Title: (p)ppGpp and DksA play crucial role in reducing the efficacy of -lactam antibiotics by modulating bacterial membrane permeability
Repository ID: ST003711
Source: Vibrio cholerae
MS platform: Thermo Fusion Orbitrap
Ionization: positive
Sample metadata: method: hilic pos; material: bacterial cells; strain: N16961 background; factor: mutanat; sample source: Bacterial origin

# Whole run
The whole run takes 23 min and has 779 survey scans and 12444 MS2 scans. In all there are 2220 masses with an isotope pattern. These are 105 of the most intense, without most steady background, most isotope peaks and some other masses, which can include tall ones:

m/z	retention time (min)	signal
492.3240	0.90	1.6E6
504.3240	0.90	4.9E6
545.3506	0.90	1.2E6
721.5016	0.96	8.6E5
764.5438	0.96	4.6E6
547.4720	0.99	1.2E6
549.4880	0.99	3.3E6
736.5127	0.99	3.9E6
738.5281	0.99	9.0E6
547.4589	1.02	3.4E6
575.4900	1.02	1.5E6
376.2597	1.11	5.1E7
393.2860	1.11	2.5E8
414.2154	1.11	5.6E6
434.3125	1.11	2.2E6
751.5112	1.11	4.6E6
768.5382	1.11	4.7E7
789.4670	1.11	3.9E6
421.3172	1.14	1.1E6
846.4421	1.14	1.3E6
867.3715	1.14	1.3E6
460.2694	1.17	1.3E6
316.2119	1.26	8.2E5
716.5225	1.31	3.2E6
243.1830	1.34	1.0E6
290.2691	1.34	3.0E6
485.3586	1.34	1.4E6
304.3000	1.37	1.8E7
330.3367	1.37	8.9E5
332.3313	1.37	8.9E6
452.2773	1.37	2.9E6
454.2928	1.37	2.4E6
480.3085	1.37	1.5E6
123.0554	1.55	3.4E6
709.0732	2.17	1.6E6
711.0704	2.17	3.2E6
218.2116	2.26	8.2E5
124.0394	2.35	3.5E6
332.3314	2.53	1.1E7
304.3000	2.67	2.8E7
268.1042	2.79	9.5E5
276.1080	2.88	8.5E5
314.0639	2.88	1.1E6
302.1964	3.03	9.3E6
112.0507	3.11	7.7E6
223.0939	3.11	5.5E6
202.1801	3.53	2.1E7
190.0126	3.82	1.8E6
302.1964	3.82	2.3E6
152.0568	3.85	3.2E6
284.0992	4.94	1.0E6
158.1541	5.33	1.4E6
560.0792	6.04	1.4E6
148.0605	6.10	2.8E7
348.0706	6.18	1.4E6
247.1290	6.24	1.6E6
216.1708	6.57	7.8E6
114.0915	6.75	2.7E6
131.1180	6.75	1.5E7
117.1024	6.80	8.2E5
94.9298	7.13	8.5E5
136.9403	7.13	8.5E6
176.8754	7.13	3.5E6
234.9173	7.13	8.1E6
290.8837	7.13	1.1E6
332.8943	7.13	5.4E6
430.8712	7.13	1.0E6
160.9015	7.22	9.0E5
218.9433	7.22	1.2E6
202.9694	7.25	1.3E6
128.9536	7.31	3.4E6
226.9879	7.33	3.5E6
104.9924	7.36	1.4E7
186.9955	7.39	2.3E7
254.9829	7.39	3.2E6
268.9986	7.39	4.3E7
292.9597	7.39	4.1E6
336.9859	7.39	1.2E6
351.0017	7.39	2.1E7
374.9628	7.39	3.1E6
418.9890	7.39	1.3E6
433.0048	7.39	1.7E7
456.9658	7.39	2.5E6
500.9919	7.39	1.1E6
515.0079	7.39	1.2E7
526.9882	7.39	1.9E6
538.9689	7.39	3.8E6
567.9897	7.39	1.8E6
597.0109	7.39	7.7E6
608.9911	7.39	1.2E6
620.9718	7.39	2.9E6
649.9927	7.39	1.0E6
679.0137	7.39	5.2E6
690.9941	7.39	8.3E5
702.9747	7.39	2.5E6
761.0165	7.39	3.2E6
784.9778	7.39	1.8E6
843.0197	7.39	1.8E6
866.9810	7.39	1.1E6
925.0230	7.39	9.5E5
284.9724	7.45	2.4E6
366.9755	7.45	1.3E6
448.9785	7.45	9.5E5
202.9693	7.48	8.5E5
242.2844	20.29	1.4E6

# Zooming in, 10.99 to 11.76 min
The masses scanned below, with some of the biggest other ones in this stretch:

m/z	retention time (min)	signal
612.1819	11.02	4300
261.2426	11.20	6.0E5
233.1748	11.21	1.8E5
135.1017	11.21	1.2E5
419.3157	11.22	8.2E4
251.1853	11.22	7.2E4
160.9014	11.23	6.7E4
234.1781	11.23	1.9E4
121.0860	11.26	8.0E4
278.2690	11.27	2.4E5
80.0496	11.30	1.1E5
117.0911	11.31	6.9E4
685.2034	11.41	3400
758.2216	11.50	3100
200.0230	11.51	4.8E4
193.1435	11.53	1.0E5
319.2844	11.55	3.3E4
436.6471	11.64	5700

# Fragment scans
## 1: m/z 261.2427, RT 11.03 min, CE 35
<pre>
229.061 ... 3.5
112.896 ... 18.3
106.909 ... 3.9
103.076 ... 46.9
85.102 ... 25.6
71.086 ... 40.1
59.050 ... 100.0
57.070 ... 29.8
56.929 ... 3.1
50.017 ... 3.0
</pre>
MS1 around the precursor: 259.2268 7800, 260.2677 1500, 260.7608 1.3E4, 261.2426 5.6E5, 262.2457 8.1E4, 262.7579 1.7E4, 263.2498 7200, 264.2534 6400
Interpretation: C15H33O3+; most likely C15H32O3 as [M+H]+. No structure assigned.
Possible structures for C15H32O3 [M+H]+ (probability):
1-[2-(2-methoxyethoxy)ethoxy]decane, CCCCCCCCCCOCCOCCOC: 45%
something else: 55%
Annotated peaks:
57.070: C4H9+
59.050: C3H7O+
71.086: C5H11+
85.102: C6H13+
103.076: C5H11O2+

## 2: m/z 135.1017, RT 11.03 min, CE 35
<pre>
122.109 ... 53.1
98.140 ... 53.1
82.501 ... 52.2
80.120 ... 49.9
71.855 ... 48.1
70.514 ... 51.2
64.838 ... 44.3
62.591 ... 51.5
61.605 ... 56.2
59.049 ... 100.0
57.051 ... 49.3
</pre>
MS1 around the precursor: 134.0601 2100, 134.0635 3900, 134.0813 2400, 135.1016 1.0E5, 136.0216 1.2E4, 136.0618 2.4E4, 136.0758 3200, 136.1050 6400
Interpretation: C6H15O3+; most likely C6H14O3 as [M+H]+. No structure assigned. Some main peaks are unassigned, so the spectrum may be mixed.

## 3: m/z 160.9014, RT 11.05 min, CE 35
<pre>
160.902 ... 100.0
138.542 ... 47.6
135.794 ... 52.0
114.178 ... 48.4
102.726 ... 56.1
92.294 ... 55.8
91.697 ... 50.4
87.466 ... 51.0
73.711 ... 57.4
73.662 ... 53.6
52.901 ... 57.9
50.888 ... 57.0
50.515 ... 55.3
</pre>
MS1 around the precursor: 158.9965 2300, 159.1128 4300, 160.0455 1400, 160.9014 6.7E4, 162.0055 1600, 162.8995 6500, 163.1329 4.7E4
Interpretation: Likely inorganic or metal-containing ion. A better scan would help confirm this.

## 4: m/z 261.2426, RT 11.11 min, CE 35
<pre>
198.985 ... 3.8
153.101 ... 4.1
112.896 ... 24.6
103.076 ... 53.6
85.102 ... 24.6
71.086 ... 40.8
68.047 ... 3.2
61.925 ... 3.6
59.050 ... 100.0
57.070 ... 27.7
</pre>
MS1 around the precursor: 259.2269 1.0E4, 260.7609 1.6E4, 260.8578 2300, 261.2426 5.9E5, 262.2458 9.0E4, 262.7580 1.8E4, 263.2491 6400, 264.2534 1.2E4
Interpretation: C15H33O3+; most likely C15H32O3 as [M+H]+. No structure assigned. Likely class: Organooxygen compounds.
Possible structures for C15H32O3 [M+H]+ (probability):
1-[2-(2-methoxyethoxy)ethoxy]decane, CCCCCCCCCCOCCOCCOC: 45%
something else: 55%
Annotated peaks:
57.070: C4H9+
59.050: C3H7O+
71.086: C5H11+
85.102: C6H13+
103.076: C5H11O2+

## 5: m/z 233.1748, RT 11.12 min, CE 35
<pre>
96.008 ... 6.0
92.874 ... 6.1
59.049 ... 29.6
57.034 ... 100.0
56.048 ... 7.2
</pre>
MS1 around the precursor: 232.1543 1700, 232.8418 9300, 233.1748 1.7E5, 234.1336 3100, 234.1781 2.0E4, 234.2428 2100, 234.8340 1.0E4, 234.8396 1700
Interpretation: The ion is C12H25O4+.
Annotated peaks:
57.034: C3H5O+
59.049: C3H7O+

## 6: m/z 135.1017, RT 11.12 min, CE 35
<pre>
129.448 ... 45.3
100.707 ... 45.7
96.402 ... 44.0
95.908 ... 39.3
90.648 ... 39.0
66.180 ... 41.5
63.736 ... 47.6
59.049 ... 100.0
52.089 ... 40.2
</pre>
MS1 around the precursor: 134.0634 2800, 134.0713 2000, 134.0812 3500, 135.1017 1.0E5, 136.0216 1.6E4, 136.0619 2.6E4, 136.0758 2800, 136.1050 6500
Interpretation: The ion is C6H15O3+. A better scan would help confirm this. Some main peaks are unassigned, so the spectrum may be mixed.

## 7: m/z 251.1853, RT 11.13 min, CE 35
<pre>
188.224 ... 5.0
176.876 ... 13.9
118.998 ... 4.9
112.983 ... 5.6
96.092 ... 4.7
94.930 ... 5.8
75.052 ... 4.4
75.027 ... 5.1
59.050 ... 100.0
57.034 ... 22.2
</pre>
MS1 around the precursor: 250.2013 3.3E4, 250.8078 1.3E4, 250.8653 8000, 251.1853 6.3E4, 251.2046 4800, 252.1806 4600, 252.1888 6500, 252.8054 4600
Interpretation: C12H27O5+; most likely C12H26O5 as [M+H]+. No structure assigned. A better scan would help confirm this.
Possible structures for C12H26O5 [M+H]+ (probability):
Tetrapropylene glycol, CC(O)COC(C)COC(C)COC(C)CO: 48%
CC(O)COCC(C)OC(C)COCC(C)O: 6%
1-[2-[2-(2-hydroxypropoxy)propoxy]propoxy]propan-2-ol, CC(O)COCC(C)OCC(C)OCC(C)O: 5%
3-[3-[3-(3-hydroxypropoxy)propoxy]propoxy]propan-1-ol, OCCCOCCCOCCCOCCCO: 3%
something else: 38%
Annotated peaks:
57.034: C3H5O+
59.050: C3H7O+

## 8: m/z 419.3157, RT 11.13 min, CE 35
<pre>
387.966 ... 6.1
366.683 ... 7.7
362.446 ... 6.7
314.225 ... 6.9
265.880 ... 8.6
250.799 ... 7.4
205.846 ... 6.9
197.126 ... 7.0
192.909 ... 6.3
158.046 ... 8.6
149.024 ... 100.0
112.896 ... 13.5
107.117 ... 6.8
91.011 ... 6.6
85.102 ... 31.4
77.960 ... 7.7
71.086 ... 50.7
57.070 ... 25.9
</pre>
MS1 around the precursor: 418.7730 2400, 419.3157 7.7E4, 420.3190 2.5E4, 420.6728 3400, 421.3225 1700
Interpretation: C26H43O4+; most likely C26H42O4 as [M+H]+. No structure assigned. Likely class: Benzene and substituted derivatives. A better scan would help confirm this.
Possible structures for C26H42O4 [M+H]+ (probability):
Diisononyl phthalate, CC(C)CCCCCCOC(=O)c1ccccc1C(=O)OCCCCCCC(C)C: 18%
Maxacalcitol, C=C1C(=CC=C2CCCC3(C)C2CCC3C(C)OCCC(C)(C)O)CC(O)CC1O: 5%
Octyl decyl phthalate, CCCCCCCCCCOC(=O)c1ccccc1C(=O)OCCCCCCCC: 4%
something else: 73%
Annotated peaks:
57.070: C4H9+
71.086: C5H11+
85.102: C6H13+
149.024: C8H5O3+

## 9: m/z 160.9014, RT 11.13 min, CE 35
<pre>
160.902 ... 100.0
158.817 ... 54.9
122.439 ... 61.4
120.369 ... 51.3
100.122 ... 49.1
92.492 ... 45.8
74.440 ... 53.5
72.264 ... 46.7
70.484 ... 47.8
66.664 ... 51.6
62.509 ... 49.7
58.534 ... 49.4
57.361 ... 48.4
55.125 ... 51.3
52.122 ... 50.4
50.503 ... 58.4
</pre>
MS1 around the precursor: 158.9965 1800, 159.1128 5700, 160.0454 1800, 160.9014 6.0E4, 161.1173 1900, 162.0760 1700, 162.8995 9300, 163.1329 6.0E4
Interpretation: Likely inorganic or metal-containing ion. A better scan would help confirm this.

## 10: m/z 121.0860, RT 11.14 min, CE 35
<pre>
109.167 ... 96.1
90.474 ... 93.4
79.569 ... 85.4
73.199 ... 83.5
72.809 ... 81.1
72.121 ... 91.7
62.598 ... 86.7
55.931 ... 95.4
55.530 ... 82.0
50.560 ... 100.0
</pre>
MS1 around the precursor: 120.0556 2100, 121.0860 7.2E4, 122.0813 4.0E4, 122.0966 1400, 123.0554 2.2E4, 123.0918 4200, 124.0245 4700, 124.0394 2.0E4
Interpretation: Tentative composition C5H13O3+. A better scan would help confirm this. Some main peaks are unassigned, so the spectrum may be mixed.

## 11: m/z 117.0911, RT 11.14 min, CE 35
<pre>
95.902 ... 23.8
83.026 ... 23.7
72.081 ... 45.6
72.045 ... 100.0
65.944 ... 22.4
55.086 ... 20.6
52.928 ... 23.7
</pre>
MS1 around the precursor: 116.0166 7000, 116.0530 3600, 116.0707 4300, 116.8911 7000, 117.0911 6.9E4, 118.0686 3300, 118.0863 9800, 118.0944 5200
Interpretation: C6H13O2+; most likely C6H12O2 as [M+H]+. No structure assigned. Some main peaks are unassigned, so the spectrum may be mixed.

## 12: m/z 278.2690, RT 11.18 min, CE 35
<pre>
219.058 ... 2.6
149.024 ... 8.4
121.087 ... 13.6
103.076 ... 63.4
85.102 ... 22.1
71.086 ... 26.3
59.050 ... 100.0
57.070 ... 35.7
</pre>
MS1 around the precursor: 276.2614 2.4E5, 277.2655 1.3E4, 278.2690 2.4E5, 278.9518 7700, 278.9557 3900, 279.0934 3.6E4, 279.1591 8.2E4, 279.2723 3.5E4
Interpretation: Tentatively 1-[2-(2-methoxyethoxy)ethoxy]decane, CCCCCCCCCCOCCOCCOC or a related isomer (C15H32O3, [M+NH4]+).
Annotated peaks:
57.070: C4H9+
59.050: C3H7O+
71.086: C5H11+
85.102: C6H13+
103.076: C5H11O2+
121.087: C5H13O3+

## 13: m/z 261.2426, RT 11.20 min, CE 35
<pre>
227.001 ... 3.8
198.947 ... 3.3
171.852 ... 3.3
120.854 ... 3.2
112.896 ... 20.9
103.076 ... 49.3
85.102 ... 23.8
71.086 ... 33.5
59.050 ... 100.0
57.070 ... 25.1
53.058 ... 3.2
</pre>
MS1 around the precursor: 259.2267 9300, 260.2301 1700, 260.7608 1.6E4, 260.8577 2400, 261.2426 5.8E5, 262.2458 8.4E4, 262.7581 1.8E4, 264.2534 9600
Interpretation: C15H33O3+; most likely C15H32O3 as [M+H]+. No structure assigned. Likely class: Organooxygen compounds.
Possible structures for C15H32O3 [M+H]+ (probability):
1-[2-(2-methoxyethoxy)ethoxy]decane, CCCCCCCCCCOCCOCCOC: 45%
something else: 55%
Annotated peaks:
57.070: C4H9+
59.050: C3H7O+
71.086: C5H11+
85.102: C6H13+
103.076: C5H11O2+

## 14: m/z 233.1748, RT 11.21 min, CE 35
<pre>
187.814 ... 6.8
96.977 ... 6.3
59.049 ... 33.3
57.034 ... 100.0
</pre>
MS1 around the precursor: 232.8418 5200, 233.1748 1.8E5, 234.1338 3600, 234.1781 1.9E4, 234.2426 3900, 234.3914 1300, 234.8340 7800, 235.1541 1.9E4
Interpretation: The ion is C12H25O4+.
Annotated peaks:
57.034: C3H5O+
59.049: C3H7O+

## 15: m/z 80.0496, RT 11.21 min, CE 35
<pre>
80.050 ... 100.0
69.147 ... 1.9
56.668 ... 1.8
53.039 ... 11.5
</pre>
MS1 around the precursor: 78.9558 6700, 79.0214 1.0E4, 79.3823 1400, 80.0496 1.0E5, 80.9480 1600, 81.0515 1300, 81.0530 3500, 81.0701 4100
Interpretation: The ion is C5H6N+. A better scan would help confirm this.
Annotated peaks:
53.039: C4H5+
80.050: precursor

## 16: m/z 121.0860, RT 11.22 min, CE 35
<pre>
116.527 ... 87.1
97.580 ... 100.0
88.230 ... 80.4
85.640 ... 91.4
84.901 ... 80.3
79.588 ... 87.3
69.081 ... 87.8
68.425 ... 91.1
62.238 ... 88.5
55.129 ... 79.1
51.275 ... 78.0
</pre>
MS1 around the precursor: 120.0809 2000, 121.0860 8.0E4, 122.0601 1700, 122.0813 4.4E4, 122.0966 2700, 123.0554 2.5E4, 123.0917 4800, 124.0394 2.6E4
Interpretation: The ion is C5H13O3+. Another ion of the same compound would help confirm this. Some main peaks are unassigned, so the spectrum may be mixed.

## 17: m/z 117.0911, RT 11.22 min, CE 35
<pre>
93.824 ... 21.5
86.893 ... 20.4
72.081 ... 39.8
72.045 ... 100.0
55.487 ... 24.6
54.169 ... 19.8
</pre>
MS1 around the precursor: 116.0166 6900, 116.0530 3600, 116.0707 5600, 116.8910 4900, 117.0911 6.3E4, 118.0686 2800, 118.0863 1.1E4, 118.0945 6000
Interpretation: C6H13O2+; most likely C6H12O2 as [M+H]+. No structure assigned. Some main peaks are unassigned, so the spectrum may be mixed.

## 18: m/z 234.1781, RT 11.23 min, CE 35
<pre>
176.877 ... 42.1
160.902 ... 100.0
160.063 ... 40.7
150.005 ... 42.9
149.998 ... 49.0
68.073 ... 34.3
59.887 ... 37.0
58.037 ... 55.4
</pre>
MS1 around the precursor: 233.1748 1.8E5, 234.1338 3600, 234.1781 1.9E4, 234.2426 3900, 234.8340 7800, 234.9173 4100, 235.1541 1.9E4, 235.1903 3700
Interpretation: The ion is C12H25O4+. What was isolated is the M+1 isotope of that ion. The spectrum may be mixed.

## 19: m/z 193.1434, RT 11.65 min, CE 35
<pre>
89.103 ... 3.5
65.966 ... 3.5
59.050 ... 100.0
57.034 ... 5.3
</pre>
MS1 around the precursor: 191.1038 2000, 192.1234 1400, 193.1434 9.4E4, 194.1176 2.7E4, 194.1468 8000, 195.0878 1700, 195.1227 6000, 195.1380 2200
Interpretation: The ion is C9H21O4+.
Annotated peaks:
57.034: C3H5O+
59.050: C3H7O+

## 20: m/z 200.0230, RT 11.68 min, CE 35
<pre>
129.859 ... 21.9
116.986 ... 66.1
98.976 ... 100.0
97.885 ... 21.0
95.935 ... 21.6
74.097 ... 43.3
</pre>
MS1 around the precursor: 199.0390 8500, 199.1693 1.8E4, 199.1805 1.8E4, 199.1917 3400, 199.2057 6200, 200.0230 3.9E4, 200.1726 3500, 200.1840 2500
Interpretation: Likely inorganic or metal-containing ion. A better scan would help confirm this.

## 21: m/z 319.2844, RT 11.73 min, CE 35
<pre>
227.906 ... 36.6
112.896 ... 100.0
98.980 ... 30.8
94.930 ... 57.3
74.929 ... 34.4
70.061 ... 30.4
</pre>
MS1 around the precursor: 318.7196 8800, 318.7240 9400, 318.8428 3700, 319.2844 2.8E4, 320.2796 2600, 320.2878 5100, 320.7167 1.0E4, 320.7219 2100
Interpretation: Tentative composition C18H39O4+. Another ion of the same compound would help confirm this. Some main peaks are unassigned, so the spectrum may be mixed.

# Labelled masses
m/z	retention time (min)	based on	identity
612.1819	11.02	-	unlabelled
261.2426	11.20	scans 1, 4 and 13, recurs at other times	probably C15H32O3 [M+H]+ (perhaps background, or a peak's tail)
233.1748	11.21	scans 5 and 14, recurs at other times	C12H25O4+ (perhaps background, or a peak's tail)
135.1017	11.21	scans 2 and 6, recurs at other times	probably C6H14O3 [M+H]+ (the spectrum may be mixed) (perhaps background, or a peak's tail)
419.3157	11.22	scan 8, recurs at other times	probably C26H42O4 [M+H]+ (perhaps background, or a peak's tail)
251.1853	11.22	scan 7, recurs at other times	probably C12H26O5 [M+H]+ (perhaps background, or a peak's tail)
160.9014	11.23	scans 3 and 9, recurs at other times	probably an inorganic or metal-containing ion (perhaps background, or a peak's tail)
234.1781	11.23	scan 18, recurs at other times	perhaps an isotope peak of C12H25O4+ (perhaps background, or a peak's tail)
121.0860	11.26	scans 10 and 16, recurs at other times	tentatively C5H13O3+ (the spectrum may be mixed) (perhaps background, or a peak's tail)
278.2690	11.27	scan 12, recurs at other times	tentatively 1-[2-(2-methoxyethoxy)ethoxy]decane or an isomer, C15H32O3 [M+NH4]+, usually a lab contaminant (perhaps background, or a peak's tail)
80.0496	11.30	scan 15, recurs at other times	probably C5H6N+ (perhaps background, or a peak's tail)
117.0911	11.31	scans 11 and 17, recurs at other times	probably C6H12O2 [M+H]+ (the spectrum may be mixed) (perhaps background, or a peak's tail)
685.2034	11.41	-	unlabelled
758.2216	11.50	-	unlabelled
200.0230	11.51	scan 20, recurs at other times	probably an inorganic or metal-containing ion (perhaps background, or a peak's tail)
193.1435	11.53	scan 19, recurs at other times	C9H21O4+ (perhaps background, or a peak's tail)
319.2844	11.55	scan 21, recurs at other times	tentatively C18H39O4+ (the spectrum may be mixed) (perhaps background, or a peak's tail)
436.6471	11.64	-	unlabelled